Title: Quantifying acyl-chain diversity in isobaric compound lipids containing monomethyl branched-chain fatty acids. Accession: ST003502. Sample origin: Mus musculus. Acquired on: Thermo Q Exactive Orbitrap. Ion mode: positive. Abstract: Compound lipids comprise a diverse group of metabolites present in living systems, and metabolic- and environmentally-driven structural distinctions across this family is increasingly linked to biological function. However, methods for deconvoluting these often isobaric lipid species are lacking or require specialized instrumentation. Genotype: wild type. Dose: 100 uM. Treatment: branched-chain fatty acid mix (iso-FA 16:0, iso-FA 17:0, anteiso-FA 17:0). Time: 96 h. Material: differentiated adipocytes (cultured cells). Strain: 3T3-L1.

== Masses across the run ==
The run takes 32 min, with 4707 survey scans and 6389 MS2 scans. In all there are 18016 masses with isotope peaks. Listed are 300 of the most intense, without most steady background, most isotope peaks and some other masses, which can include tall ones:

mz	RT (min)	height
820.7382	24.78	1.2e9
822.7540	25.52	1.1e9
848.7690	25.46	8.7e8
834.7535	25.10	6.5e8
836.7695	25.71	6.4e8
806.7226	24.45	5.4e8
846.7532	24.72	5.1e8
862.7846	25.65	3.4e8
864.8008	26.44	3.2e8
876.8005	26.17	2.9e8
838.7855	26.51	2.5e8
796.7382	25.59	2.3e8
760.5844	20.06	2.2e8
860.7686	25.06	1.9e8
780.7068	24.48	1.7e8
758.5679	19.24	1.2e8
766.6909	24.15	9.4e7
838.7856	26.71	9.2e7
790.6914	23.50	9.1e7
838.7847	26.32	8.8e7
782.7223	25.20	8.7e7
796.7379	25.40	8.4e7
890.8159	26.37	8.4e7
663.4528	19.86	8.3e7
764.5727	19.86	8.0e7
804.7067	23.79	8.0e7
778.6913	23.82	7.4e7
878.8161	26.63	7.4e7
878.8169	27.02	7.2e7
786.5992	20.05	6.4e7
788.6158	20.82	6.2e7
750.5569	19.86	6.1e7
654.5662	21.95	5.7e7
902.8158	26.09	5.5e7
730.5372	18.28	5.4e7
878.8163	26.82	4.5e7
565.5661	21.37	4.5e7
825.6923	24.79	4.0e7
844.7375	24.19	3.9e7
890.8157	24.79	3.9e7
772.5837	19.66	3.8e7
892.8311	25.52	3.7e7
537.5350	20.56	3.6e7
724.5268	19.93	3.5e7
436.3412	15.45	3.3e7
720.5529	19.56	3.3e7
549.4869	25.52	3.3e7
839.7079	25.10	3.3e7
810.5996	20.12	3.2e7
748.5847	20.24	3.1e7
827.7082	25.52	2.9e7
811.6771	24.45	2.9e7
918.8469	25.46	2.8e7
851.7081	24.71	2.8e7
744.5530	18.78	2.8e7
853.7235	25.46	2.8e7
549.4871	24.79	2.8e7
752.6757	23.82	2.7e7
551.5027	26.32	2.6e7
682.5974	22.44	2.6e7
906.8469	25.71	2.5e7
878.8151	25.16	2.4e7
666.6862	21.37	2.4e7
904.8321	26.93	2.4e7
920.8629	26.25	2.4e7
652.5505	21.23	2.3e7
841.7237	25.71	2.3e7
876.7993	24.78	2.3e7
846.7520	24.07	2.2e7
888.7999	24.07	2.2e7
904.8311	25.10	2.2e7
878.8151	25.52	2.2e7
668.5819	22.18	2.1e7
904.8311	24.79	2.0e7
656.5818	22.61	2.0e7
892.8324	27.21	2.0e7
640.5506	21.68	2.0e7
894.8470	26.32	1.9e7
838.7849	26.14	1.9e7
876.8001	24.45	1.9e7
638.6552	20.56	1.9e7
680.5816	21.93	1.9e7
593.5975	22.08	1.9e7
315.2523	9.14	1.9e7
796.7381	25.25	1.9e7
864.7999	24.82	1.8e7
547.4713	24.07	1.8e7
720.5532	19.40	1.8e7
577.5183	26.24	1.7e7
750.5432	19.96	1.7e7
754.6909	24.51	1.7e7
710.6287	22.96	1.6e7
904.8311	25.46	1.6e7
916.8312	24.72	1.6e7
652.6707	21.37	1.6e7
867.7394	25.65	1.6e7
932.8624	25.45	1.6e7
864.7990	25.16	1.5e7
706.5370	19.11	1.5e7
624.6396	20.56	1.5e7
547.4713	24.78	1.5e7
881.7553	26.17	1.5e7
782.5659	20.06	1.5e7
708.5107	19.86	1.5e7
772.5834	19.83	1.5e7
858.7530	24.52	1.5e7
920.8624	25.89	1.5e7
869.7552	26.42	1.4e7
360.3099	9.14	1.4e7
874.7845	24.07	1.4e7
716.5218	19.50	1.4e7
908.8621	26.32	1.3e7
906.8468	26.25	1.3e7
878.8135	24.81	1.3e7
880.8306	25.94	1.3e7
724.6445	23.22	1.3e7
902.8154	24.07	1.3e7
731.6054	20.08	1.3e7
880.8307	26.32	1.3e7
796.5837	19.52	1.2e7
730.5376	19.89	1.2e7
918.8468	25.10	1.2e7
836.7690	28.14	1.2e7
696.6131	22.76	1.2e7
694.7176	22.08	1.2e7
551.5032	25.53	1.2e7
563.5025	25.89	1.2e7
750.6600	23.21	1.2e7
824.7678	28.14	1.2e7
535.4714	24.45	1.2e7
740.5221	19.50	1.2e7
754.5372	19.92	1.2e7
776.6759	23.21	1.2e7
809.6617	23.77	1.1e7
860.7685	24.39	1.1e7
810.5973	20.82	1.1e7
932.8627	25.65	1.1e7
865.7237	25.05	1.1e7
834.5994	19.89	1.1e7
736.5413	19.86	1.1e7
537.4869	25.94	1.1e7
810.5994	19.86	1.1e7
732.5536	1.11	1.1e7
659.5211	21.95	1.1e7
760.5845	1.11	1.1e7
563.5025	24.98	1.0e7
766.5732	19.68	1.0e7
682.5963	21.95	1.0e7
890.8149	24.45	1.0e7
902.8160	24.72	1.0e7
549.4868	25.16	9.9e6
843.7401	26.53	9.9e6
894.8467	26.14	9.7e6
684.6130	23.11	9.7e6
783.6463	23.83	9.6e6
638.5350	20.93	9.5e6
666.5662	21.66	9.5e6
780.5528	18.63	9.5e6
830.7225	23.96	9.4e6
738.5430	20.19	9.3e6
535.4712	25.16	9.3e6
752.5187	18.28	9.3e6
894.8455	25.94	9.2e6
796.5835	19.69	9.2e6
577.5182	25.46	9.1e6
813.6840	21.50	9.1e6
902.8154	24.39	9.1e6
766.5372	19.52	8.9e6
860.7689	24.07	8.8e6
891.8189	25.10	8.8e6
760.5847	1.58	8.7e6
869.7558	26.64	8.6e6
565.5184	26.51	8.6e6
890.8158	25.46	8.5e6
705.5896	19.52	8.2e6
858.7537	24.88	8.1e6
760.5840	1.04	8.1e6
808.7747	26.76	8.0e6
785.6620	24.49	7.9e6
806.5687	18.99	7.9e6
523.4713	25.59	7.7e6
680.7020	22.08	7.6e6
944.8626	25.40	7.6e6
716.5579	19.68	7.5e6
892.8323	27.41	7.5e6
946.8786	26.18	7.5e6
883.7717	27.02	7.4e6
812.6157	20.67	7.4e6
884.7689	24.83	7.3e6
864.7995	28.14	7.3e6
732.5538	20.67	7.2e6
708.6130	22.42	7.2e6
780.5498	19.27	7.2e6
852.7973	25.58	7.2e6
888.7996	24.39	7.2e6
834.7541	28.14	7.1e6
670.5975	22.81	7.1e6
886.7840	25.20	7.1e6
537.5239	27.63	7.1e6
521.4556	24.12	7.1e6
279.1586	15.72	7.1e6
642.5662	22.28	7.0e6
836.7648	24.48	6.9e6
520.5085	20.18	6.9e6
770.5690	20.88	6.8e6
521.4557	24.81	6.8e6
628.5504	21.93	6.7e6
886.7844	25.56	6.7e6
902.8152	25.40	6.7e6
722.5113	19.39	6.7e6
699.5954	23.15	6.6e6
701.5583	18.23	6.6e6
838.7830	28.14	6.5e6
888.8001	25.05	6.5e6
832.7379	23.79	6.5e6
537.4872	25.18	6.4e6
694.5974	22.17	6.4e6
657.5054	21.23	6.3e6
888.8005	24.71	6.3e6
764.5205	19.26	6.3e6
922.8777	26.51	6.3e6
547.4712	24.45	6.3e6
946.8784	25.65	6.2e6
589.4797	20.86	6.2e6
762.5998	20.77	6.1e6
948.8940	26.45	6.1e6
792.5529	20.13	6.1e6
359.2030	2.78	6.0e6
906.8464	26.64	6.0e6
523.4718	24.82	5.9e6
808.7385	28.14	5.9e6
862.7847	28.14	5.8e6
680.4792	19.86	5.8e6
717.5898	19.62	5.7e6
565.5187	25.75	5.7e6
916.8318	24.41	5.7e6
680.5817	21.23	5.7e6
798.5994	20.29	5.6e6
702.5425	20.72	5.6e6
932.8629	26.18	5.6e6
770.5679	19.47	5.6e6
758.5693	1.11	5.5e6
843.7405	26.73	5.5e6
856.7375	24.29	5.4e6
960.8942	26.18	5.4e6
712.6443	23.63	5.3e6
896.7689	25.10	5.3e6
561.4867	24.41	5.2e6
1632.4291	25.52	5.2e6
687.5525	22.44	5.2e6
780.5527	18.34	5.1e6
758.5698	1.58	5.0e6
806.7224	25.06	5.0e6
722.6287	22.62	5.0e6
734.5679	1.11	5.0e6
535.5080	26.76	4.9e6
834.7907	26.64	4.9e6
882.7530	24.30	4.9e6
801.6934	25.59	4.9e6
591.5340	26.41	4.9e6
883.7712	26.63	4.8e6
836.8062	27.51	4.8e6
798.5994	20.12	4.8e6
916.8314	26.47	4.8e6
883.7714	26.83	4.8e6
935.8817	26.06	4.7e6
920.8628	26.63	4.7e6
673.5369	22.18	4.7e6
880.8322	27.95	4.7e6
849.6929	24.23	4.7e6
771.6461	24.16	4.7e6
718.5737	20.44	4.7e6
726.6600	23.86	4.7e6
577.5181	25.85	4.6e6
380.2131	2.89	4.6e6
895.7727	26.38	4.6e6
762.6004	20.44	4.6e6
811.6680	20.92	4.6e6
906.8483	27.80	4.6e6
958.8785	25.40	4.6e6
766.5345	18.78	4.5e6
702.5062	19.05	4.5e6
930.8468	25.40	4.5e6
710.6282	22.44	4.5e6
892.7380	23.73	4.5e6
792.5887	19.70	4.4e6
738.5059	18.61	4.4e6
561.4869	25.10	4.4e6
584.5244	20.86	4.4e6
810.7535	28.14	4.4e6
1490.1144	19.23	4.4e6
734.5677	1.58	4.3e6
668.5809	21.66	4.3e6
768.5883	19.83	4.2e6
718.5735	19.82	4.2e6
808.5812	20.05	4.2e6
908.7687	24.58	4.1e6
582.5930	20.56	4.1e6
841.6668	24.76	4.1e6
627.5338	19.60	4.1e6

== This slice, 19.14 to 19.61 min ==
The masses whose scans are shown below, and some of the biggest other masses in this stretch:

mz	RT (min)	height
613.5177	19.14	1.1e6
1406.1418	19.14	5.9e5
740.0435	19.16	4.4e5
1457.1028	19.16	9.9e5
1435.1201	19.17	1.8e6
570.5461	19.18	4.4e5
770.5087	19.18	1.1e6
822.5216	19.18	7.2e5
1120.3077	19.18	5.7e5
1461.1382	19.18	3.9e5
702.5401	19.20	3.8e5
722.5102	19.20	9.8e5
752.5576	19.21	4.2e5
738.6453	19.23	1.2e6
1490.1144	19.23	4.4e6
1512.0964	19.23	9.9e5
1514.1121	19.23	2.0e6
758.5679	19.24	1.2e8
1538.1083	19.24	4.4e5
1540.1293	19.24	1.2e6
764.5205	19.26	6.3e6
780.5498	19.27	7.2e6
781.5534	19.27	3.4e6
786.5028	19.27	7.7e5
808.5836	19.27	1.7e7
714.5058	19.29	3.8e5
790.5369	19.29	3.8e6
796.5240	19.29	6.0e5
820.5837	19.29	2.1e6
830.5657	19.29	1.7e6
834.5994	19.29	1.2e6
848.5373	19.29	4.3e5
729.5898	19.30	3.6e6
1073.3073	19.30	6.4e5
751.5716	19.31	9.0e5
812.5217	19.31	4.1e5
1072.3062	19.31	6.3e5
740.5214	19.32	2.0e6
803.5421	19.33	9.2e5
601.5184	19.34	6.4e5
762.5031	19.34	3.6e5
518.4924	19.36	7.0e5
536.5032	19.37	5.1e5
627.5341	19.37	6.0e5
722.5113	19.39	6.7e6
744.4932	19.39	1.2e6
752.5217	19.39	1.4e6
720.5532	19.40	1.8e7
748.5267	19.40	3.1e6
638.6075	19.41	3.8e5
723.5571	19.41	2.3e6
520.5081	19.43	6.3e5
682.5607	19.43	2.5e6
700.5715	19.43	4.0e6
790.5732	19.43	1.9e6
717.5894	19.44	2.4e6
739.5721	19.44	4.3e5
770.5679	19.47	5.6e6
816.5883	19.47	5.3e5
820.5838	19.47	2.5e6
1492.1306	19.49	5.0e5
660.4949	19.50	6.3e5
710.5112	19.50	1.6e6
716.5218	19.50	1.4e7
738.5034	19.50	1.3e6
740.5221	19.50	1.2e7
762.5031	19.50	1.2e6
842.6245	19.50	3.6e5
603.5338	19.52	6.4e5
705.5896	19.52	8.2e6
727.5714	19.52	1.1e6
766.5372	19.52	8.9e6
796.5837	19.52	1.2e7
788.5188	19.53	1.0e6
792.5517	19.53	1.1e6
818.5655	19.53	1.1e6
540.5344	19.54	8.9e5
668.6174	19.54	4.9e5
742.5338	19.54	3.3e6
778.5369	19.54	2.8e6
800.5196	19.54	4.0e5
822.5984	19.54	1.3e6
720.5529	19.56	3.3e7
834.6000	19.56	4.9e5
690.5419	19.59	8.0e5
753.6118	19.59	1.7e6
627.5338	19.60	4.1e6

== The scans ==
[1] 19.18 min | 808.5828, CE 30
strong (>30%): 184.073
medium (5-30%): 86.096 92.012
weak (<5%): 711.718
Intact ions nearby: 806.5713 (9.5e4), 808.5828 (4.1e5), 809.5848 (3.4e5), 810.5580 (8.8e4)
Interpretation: Assigned product ions: 184.073 C5H15NO4P+, 86.096 C5H12N+. Lipid: PC 38:5 (C46H82NO8P, [M+H]+). Sum composition; the individual chains are not resolved.

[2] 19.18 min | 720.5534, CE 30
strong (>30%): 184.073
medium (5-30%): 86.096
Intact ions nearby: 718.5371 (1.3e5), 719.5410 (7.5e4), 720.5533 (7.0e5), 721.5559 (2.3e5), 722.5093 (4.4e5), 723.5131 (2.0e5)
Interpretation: Lipid: PC 31:0 (C39H78NO8P, [M+H]+). Sum composition; the individual chains are not resolved.

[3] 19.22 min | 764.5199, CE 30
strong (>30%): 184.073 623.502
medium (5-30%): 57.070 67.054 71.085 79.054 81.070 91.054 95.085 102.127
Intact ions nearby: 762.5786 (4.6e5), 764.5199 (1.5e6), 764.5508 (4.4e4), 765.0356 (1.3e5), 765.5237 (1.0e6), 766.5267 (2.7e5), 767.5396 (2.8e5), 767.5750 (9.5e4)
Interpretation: Fragment formulas: 184.073 C5H15NO4P+, 95.085 C7H11+, 67.054 C5H7+, 57.070 C4H9+. Best ion formula, uncertain: C43H75NO8P+. Confidence 0.88. Class: Glycerophospholipids.

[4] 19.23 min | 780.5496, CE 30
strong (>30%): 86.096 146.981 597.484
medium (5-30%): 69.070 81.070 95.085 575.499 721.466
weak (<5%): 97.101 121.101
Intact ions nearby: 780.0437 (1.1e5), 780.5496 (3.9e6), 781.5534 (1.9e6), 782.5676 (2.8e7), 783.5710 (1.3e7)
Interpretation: Likely formula C42H80NO8P ([M+Na]+, ion C42H80NNaO8P+). Confidence 0.83. Class: Glycerophospholipids.

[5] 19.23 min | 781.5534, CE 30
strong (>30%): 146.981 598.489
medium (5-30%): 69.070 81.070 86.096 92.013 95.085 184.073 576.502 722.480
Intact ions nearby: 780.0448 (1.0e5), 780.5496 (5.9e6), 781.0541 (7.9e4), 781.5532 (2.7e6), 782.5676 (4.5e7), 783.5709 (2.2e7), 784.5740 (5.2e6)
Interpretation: Likely the lipid PC 34:2 (C42H80NO8P, [M+Na]+). What was isolated is the M+1 isotope of that ion. Confidence 0.78.

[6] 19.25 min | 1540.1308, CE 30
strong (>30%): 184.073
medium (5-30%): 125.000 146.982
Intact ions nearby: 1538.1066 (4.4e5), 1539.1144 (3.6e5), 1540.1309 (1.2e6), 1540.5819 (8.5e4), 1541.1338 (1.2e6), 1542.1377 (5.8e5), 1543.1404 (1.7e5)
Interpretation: Best ion formula, uncertain: C86H161N2O16P2+.

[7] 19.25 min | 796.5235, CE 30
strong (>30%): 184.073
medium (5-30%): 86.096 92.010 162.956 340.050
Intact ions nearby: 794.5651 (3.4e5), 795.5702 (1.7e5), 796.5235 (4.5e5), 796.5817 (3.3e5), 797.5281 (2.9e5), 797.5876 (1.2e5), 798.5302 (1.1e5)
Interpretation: Elutes with scan 4, and the two masses fit one molecule, C42H80NO8P, as [M+Na]+ there and [M+K]+ here. Likely the lipid PC 34:2 (C42H80NO8P, [M+K]+). This ion alone may not settle the call. Confidence 0.80.

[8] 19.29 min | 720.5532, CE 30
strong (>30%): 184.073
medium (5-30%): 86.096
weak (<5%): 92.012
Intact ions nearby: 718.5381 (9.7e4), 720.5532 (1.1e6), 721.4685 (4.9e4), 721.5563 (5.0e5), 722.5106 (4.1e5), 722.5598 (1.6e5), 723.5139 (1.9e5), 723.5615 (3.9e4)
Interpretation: phosphatidylcholine; PC 31:0; C39H78NO8P; [M+H]+.

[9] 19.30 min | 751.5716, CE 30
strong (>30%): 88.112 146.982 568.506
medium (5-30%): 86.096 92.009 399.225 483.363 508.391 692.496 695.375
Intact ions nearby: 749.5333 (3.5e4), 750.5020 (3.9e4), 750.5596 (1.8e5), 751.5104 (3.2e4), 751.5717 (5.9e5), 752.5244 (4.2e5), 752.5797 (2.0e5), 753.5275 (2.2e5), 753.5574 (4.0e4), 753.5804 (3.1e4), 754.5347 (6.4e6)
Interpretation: Likely formula C41H81N2O6P ([M+Na]+, ion C41H81N2NaO6P+). Confidence 0.92. Class: Sphingolipids. This scan alone may not settle the call.

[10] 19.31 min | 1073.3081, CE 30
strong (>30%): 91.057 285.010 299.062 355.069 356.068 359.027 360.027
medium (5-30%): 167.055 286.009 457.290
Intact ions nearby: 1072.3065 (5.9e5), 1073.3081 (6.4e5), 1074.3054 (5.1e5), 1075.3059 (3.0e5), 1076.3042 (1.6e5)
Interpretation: Reads as siloxane background ion. Confidence 0.95.

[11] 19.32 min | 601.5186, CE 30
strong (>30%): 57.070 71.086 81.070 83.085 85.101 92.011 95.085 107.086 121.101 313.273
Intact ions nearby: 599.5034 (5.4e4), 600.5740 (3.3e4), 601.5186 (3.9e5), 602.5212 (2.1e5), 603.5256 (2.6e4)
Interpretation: Likely formula C39H70O5 ([M+H-H2O]+, ion C39H69O4+). Confidence 0.85. Class: Glycerolipids. This scan alone may not settle the call.

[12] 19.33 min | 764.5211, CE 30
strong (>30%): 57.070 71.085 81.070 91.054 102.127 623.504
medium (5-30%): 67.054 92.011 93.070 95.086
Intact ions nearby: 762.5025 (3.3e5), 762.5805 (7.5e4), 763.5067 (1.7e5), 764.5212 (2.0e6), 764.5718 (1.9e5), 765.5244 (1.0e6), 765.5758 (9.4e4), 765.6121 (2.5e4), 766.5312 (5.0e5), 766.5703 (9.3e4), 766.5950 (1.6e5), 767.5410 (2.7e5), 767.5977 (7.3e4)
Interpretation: Assigned product ions: 102.127 C6H16N+, 81.070 C6H9+. The ion is C43H75NO8P+. Confidence 0.99. Class: Glycerophospholipids.

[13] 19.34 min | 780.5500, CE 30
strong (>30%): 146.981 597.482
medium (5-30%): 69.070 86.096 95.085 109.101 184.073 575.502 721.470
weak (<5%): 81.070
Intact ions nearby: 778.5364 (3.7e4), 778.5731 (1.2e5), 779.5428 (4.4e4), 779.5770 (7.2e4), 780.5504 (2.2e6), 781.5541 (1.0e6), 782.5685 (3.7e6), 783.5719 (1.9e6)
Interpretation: Appears at about the same time as scan 7, and together they fit one molecule, C42H80NO8P, as [M+K]+ there and [M+Na]+ here. That would make the ion C42H80NNaO8P+.

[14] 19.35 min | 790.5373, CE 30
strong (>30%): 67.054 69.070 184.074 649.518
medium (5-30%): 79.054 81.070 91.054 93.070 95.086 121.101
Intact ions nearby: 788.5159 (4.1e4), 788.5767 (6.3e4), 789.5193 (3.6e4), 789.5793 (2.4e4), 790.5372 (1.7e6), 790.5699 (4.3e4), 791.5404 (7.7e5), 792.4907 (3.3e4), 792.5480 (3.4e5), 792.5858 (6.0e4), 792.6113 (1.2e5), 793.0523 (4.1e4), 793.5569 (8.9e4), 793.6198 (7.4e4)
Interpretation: Fragments: 649.518 C43H69O4+, 184.074 C5H15NO4P+, 95.086 C7H11+, 81.070 C6H9+, 69.070 C5H9+, 67.054 C5H7+. The ion is C45H77NO8P+. Confidence 0.99. Class: Glycerophospholipids.

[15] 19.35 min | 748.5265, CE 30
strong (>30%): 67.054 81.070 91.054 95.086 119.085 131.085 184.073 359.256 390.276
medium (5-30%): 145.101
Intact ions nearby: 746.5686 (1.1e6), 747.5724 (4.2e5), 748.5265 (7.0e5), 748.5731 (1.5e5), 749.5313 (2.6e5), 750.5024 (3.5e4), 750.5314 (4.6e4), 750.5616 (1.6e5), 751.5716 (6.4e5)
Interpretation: Peaks explained: 359.256 C23H35O3+, 184.073 C5H15NO4P+. The ion is C43H75NO7P+. Confidence 1.00. Class: Glycerophospholipids.

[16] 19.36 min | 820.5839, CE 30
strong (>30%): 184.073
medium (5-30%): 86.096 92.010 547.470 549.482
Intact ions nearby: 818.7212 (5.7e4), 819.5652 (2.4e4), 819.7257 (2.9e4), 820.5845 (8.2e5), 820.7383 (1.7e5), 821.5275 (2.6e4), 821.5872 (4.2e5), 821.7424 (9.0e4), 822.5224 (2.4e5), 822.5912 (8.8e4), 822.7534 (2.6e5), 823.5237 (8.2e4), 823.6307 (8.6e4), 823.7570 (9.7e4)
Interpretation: Peaks explained: 184.073 C5H15NO4P+, 86.096 C5H12N+. The ion is C47H83NO8P+. Confidence 0.99. Class: Glycerophospholipids.

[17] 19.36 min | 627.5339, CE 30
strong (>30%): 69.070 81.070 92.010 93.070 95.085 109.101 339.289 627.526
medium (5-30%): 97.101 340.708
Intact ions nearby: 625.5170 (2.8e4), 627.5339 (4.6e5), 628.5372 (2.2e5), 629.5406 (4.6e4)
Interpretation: Peaks explained: 339.289 C21H39O3+, 81.070 C6H9+, 69.070 C5H9+. Best ion formula, uncertain: C41H71O4+. Confidence 0.51.

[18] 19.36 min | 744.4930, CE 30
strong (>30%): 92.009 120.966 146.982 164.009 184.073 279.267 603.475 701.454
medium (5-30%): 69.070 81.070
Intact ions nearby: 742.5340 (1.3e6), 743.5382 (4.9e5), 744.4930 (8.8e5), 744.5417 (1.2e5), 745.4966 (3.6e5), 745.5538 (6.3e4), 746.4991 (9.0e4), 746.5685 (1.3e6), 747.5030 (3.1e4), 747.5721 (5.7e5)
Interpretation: Fragment formulas: 279.267 C19H35O+, 146.982 C2H5NaO4P+, 81.070 C6H9+, 69.070 C5H9+. Best ion formula, uncertain: C41H72NNaO7P+. Confidence 0.69.

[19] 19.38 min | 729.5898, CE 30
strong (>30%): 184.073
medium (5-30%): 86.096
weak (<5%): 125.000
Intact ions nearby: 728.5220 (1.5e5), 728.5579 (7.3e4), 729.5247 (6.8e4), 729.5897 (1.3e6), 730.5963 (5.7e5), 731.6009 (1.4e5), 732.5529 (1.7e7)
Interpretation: Elutes with scan 9, and the two masses fit one molecule, C41H81N2O6P, as [M+Na]+ there and [M+H]+ here. Fragments: 184.073 C5H15NO4P+, 125.000 C2H6O4P+, 86.096 C5H12N+. Level 3: SM 36:2;O2 | C41H81N2O6P | [M+H]+.

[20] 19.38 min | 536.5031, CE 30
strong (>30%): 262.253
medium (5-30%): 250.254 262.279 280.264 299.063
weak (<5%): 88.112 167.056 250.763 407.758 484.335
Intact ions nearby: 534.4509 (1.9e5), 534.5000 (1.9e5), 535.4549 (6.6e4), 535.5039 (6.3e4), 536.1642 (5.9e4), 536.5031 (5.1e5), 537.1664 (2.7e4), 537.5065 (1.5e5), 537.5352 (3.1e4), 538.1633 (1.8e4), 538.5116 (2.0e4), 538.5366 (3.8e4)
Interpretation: Best ion formula, uncertain: C34H66NO3+. This ion alone may not settle the call. Confidence 0.75.

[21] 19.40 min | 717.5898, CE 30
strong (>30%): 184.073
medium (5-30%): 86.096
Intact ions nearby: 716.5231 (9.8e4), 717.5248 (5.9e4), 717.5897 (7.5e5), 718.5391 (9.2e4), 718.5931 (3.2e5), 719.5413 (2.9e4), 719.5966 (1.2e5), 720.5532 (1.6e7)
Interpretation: Fragment formulas: 184.073 C5H15NO4P+, 86.096 C5H12N+. Lipid: SM 35:1;O2 (C40H81N2O6P, [M+H]+).

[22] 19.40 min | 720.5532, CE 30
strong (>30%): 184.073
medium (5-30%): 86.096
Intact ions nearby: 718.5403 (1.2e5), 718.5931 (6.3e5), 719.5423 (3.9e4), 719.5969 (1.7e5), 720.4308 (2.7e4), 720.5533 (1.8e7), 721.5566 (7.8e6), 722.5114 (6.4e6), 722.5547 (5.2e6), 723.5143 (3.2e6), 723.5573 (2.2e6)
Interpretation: Fragments: 184.073 C5H15NO4P+, 86.096 C5H12N+. The ion is C39H79NO8P+. Confidence 1.00. Class: Glycerophospholipids.

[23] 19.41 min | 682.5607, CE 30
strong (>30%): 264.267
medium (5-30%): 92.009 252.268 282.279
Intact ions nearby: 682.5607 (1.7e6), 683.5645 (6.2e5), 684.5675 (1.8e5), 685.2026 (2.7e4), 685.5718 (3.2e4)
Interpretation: Fragments: 264.267 C18H34N+, 252.268 C17H34N+. Likely the lipid HexCer 34:1;O2 (C40H77NO8, [M+H-H2O]+). Confidence 0.80.

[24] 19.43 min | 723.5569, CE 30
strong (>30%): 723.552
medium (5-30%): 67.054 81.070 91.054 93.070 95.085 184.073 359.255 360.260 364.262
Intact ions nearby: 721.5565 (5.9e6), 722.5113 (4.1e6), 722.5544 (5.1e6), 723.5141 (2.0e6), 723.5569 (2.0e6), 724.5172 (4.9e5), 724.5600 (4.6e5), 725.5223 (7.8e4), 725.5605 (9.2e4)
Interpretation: Low-mass fragments fit 95.085 C7H11+, 93.070 C7H9+, 91.054 C7H7+, 81.070 C6H9+, 67.054 C5H7+. Commonly read as 91.054 (benzyl or tropylium), though other structures fit. The spectrum may be mixed.

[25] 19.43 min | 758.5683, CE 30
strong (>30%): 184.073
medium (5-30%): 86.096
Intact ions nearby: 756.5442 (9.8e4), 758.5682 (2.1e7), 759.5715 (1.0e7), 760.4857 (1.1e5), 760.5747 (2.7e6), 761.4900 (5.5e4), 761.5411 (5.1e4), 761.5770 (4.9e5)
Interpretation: This mass peaks at the same time as that of scan 4, and the two masses fit one molecule, C42H80NO8P, as [M+Na]+ there and [M+H]+ here. Assigned ions: 184.073 C5H15NO4P+, 86.096 C5H12N+. Lipid PC 34:2 (C42H80NO8P, [M+H]+); chains and positions are not fixed. Confidence 0.97.

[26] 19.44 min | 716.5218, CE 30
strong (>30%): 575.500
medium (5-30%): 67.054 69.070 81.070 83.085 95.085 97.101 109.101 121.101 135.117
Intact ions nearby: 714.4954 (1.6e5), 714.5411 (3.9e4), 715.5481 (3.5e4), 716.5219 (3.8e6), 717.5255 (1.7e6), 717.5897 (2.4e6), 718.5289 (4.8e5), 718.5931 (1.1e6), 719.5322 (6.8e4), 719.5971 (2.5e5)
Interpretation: Assigned product ions: 95.085 C7H11+, 83.085 C6H11+, 81.070 C6H9+, 69.070 C5H9+. phosphatidylethanolamine; PE 34:2; C39H74NO8P; [M+H]+. Only the total of carbons and double bonds is known.

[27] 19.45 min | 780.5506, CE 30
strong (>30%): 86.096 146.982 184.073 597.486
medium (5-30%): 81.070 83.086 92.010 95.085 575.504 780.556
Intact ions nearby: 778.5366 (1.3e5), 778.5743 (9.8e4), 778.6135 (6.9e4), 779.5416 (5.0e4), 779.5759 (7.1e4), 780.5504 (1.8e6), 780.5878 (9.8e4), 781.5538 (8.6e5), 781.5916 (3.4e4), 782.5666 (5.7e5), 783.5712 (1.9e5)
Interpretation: Appears at about the same time as scan 7, and together they fit one molecule, C42H80NO8P, as [M+K]+ there and [M+Na]+ here. So this ion is probably C42H80NNaO8P+.

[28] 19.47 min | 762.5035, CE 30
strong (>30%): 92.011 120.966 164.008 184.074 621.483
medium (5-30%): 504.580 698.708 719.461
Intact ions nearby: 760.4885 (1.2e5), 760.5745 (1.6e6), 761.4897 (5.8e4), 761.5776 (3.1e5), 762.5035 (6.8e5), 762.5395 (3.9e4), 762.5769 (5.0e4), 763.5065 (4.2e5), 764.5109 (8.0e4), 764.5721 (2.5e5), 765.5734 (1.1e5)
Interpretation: Assigned ions: 164.008 C2H8NNaO4P+, 92.011 C3H3NNaO+. The ion is C41H74NNaO8P+. Confidence 0.96. Class: Glycerophospholipids.

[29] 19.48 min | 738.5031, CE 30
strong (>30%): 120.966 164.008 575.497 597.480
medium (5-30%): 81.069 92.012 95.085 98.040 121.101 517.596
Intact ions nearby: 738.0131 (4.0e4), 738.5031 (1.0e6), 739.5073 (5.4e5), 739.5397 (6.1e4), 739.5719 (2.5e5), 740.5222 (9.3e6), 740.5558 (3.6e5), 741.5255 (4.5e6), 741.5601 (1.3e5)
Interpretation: Comes out with scan 26, and the two masses fit one molecule, C39H74NO8P, as [M+H]+ there and [M+Na]+ here. That would make the ion C39H74NNaO8P+.

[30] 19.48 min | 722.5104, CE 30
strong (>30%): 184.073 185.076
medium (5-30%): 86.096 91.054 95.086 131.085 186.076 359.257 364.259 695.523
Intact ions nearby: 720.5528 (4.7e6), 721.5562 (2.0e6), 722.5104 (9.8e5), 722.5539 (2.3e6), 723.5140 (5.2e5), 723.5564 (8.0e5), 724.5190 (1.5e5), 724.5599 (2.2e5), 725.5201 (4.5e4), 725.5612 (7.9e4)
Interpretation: Assigned product ions: 359.257 C23H35O3+, 184.073 C5H15NO4P+, 95.086 C7H11+. The ion is C41H73NO7P+. Confidence 0.99. Class: Glycerophospholipids.

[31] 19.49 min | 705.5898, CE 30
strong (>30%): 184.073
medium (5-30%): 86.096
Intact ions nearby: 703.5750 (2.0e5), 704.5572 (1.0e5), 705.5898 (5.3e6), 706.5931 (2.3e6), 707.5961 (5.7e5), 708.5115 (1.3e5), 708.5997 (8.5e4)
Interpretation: Assigned product ions: 184.073 C5H15NO4P+, 86.096 C5H12N+. Fragments are those of a sphingomyelin. Mass fits SM 34:0;O2, C39H81N2O6P, as [M+H]+.

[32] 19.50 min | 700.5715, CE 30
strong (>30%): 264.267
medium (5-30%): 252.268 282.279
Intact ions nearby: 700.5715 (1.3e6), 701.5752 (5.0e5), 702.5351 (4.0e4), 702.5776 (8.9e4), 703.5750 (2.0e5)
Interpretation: Assigned product ions: 282.279 C18H36NO+, 264.267 C18H34N+, 252.268 C17H34N+. [M+H]+ of HexCer 18:1;O2/16:0, C40H77NO8 (rule-based lipid annotation).

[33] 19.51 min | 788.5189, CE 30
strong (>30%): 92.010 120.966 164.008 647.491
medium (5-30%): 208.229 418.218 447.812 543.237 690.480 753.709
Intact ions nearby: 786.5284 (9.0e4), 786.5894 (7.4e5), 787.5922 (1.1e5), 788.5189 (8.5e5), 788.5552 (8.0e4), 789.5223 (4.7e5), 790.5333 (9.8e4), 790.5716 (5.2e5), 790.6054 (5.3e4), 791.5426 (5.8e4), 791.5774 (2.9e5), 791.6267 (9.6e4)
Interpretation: The ion is C43H76NNaO8P+. Confidence 0.90. Class: Glycerophospholipids. This scan alone may not settle the call.

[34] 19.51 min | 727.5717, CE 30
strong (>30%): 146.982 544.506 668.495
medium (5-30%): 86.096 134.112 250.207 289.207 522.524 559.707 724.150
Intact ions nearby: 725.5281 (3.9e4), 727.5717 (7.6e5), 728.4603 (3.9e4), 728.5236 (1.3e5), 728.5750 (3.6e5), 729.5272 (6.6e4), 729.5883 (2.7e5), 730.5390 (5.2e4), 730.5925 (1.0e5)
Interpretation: Elutes with scan 31, and the two masses fit one molecule, C39H81N2O6P, as [M+H]+ there and [M+Na]+ here. The ion is then C39H81N2NaO6P+.

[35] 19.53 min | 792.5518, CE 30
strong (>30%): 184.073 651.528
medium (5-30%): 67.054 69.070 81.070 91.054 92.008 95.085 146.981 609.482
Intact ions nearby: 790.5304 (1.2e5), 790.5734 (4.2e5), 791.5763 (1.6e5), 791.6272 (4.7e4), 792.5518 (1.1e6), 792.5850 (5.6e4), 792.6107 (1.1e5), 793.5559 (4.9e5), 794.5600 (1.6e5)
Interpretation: Peaks explained: 184.073 C5H15NO4P+, 95.085 C7H11+, 81.070 C6H9+. Best ion formula, uncertain: C45H79NO8P+. Confidence 0.82. Class: Glycerophospholipids.

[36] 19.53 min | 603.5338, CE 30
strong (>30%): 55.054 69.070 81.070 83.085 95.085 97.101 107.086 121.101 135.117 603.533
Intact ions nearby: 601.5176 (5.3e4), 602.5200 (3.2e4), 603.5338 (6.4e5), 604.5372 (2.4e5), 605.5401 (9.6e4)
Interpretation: Fragment formulas: 83.085 C6H11+, 69.070 C5H9+. Best ion formula, uncertain: C39H71O4+. Confidence 0.83.

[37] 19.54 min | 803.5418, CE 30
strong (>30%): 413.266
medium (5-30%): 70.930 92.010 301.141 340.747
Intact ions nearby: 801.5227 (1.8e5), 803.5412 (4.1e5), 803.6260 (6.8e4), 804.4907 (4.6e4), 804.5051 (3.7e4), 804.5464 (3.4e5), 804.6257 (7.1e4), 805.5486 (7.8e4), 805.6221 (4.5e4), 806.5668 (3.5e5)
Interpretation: Best ion formula, uncertain: C48H76NaO8+. Confidence 0.82. Class: Steroids and steroid derivatives.

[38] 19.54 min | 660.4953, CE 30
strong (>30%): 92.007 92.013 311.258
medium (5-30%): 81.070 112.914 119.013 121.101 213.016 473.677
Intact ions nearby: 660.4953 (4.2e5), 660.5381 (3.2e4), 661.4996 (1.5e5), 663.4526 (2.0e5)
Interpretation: Assigned ions: 311.258 C19H35O3+, 213.016 C5H10O7P+, 121.101 C9H13+, 81.070 C6H9+. Best ion formula, uncertain: C36H71NO7P+. Confidence 0.87. Class: Glycerophospholipids.

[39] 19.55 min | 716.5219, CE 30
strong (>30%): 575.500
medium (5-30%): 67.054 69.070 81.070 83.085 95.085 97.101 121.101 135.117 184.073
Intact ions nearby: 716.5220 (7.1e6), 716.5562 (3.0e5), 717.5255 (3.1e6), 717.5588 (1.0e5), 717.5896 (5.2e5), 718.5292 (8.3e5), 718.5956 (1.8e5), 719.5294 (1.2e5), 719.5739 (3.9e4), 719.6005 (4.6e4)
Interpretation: Fragments: 95.085 C7H11+, 81.070 C6H9+. The ion is C39H75NO8P+. Confidence 1.00. Class: Glycerophospholipids.

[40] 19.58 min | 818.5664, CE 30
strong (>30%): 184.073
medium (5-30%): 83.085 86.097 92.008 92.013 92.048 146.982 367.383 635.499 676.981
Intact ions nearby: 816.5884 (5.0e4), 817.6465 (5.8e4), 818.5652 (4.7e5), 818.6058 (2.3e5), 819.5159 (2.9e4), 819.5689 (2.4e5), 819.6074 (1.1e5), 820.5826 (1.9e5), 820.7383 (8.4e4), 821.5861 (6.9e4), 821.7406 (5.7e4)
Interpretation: Assigned ions: 146.982 C2H5NaO4P+, 86.097 C5H12N+. The ion is C45H82NNaO8P+. Confidence 0.97. Class: Glycerophospholipids.

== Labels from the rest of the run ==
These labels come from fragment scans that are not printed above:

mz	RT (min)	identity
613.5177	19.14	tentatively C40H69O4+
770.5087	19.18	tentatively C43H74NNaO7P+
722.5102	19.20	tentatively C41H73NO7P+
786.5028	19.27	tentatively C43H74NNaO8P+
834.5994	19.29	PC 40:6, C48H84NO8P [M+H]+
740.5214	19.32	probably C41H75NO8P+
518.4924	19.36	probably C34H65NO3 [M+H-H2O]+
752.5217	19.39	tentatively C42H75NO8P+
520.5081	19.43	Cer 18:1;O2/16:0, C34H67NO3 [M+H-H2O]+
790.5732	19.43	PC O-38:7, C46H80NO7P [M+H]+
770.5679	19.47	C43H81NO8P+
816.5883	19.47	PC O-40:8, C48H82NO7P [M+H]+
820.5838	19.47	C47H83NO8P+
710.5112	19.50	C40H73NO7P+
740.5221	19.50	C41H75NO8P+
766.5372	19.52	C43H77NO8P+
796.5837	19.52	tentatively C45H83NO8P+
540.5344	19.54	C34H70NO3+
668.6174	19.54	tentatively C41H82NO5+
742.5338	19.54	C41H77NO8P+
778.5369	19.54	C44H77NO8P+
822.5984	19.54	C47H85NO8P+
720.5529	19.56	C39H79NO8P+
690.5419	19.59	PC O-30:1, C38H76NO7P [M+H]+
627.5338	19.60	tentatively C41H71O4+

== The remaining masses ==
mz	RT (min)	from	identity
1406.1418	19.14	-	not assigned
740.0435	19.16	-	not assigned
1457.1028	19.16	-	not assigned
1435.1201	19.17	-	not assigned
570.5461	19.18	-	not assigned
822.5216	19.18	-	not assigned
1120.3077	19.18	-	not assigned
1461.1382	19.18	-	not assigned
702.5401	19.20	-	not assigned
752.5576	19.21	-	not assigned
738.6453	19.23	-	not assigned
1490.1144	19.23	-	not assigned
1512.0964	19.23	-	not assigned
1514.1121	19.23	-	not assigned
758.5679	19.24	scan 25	PC 34:2, C42H80NO8P [M+H]+
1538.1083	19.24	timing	probably [2M+Na]+ of the molecule that gives 758.5679 (PC 34:2)
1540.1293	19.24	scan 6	tentatively C86H161N2O16P2+
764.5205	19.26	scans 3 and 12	tentatively C43H75NO8P+
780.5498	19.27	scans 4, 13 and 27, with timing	probably [M+Na]+ of the molecule that gives 758.5679 (PC 34:2)
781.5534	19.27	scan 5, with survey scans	probably an isotope peak of 780.5498
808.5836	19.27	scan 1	PC 38:5, C46H82NO8P [M+H]+
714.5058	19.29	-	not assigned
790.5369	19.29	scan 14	C45H77NO8P+
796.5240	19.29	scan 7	likely PC 34:2, C42H80NO8P [M+K]+
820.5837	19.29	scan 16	C47H83NO8P+
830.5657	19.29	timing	probably [M+Na]+ of the molecule that gives 808.5836 (PC 38:5)
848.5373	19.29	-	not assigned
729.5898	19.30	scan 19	SM 36:2;O2, C41H81N2O6P [M+H]+
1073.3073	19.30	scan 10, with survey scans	probably an isotope peak of 1072.3062
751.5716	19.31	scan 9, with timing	probably [M+Na]+ of the molecule that gives 729.5898 (SM 36:2;O2)
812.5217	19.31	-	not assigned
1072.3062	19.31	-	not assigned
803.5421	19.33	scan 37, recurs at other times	tentatively C48H76NaO8+ (perhaps background, or a peak's tail)
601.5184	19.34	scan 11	probably C39H70O5 [M+H-H2O]+
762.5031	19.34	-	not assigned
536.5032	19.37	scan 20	tentatively C34H66NO3+
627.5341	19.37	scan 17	tentatively C41H71O4+
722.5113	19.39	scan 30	C41H73NO7P+
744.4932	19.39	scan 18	tentatively C41H72NNaO7P+
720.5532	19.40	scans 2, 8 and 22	PC 31:0, C39H78NO8P [M+H]+
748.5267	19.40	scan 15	C43H75NO7P+
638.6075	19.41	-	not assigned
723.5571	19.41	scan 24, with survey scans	probably an isotope peak of 720.5532
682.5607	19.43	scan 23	likely HexCer 34:1;O2, C40H77NO8 [M+H-H2O]+
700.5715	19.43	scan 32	HexCer 18:1;O2/16:0, C40H77NO8 [M+H]+
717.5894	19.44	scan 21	SM 35:1;O2, C40H81N2O6P [M+H]+
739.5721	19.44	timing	probably [M+Na]+ of the molecule that gives 717.5894 (SM 35:1;O2)
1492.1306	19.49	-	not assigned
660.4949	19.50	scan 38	tentatively C36H71NO7P+
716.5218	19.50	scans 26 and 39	PE 34:2, C39H74NO8P [M+H]+
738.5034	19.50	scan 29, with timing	probably [M+Na]+ of the molecule that gives 716.5218 (PE 34:2)
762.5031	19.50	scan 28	C41H74NNaO8P+
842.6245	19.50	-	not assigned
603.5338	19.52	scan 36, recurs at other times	tentatively C39H71O4+ (perhaps background, or a peak's tail)
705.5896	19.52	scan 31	SM 34:0;O2, C39H81N2O6P [M+H]+
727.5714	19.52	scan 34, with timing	probably [M+Na]+ of the molecule that gives 705.5896 (SM 34:0;O2)
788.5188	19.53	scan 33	probably C43H76NNaO8P+
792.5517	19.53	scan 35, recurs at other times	tentatively C45H79NO8P+ (perhaps background, or a peak's tail)
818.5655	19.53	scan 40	C45H82NNaO8P+
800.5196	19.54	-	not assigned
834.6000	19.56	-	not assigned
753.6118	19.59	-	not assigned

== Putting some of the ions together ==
- At 19.24 min, 3 masses probably come from one molecule, PC 34:2 (C42H80NO8P): 758.5679 [M+H]+, 780.5498 [M+Na]+ and 1538.1083 [2M+Na]+.
- At 19.27 min, 2 masses probably come from one molecule, PC 38:5 (C46H82NO8P): 808.5836 [M+H]+ and 830.5657 [M+Na]+.
- At 19.30 min, 2 masses probably come from one molecule, SM 36:2;O2 (C41H81N2O6P): 729.5898 [M+H]+ and 751.5716 [M+Na]+.
- At 19.44 min, 2 masses probably come from one molecule, SM 35:1;O2 (C40H81N2O6P): 717.5894 [M+H]+ and 739.5721 [M+Na]+.
- At 19.50 min, 2 masses probably come from one molecule, PE 34:2 (C39H74NO8P): 716.5218 [M+H]+ and 738.5034 [M+Na]+.
- At 19.52 min, 2 masses probably come from one molecule, SM 34:0;O2 (C39H81N2O6P): 705.5896 [M+H]+ and 727.5714 [M+Na]+.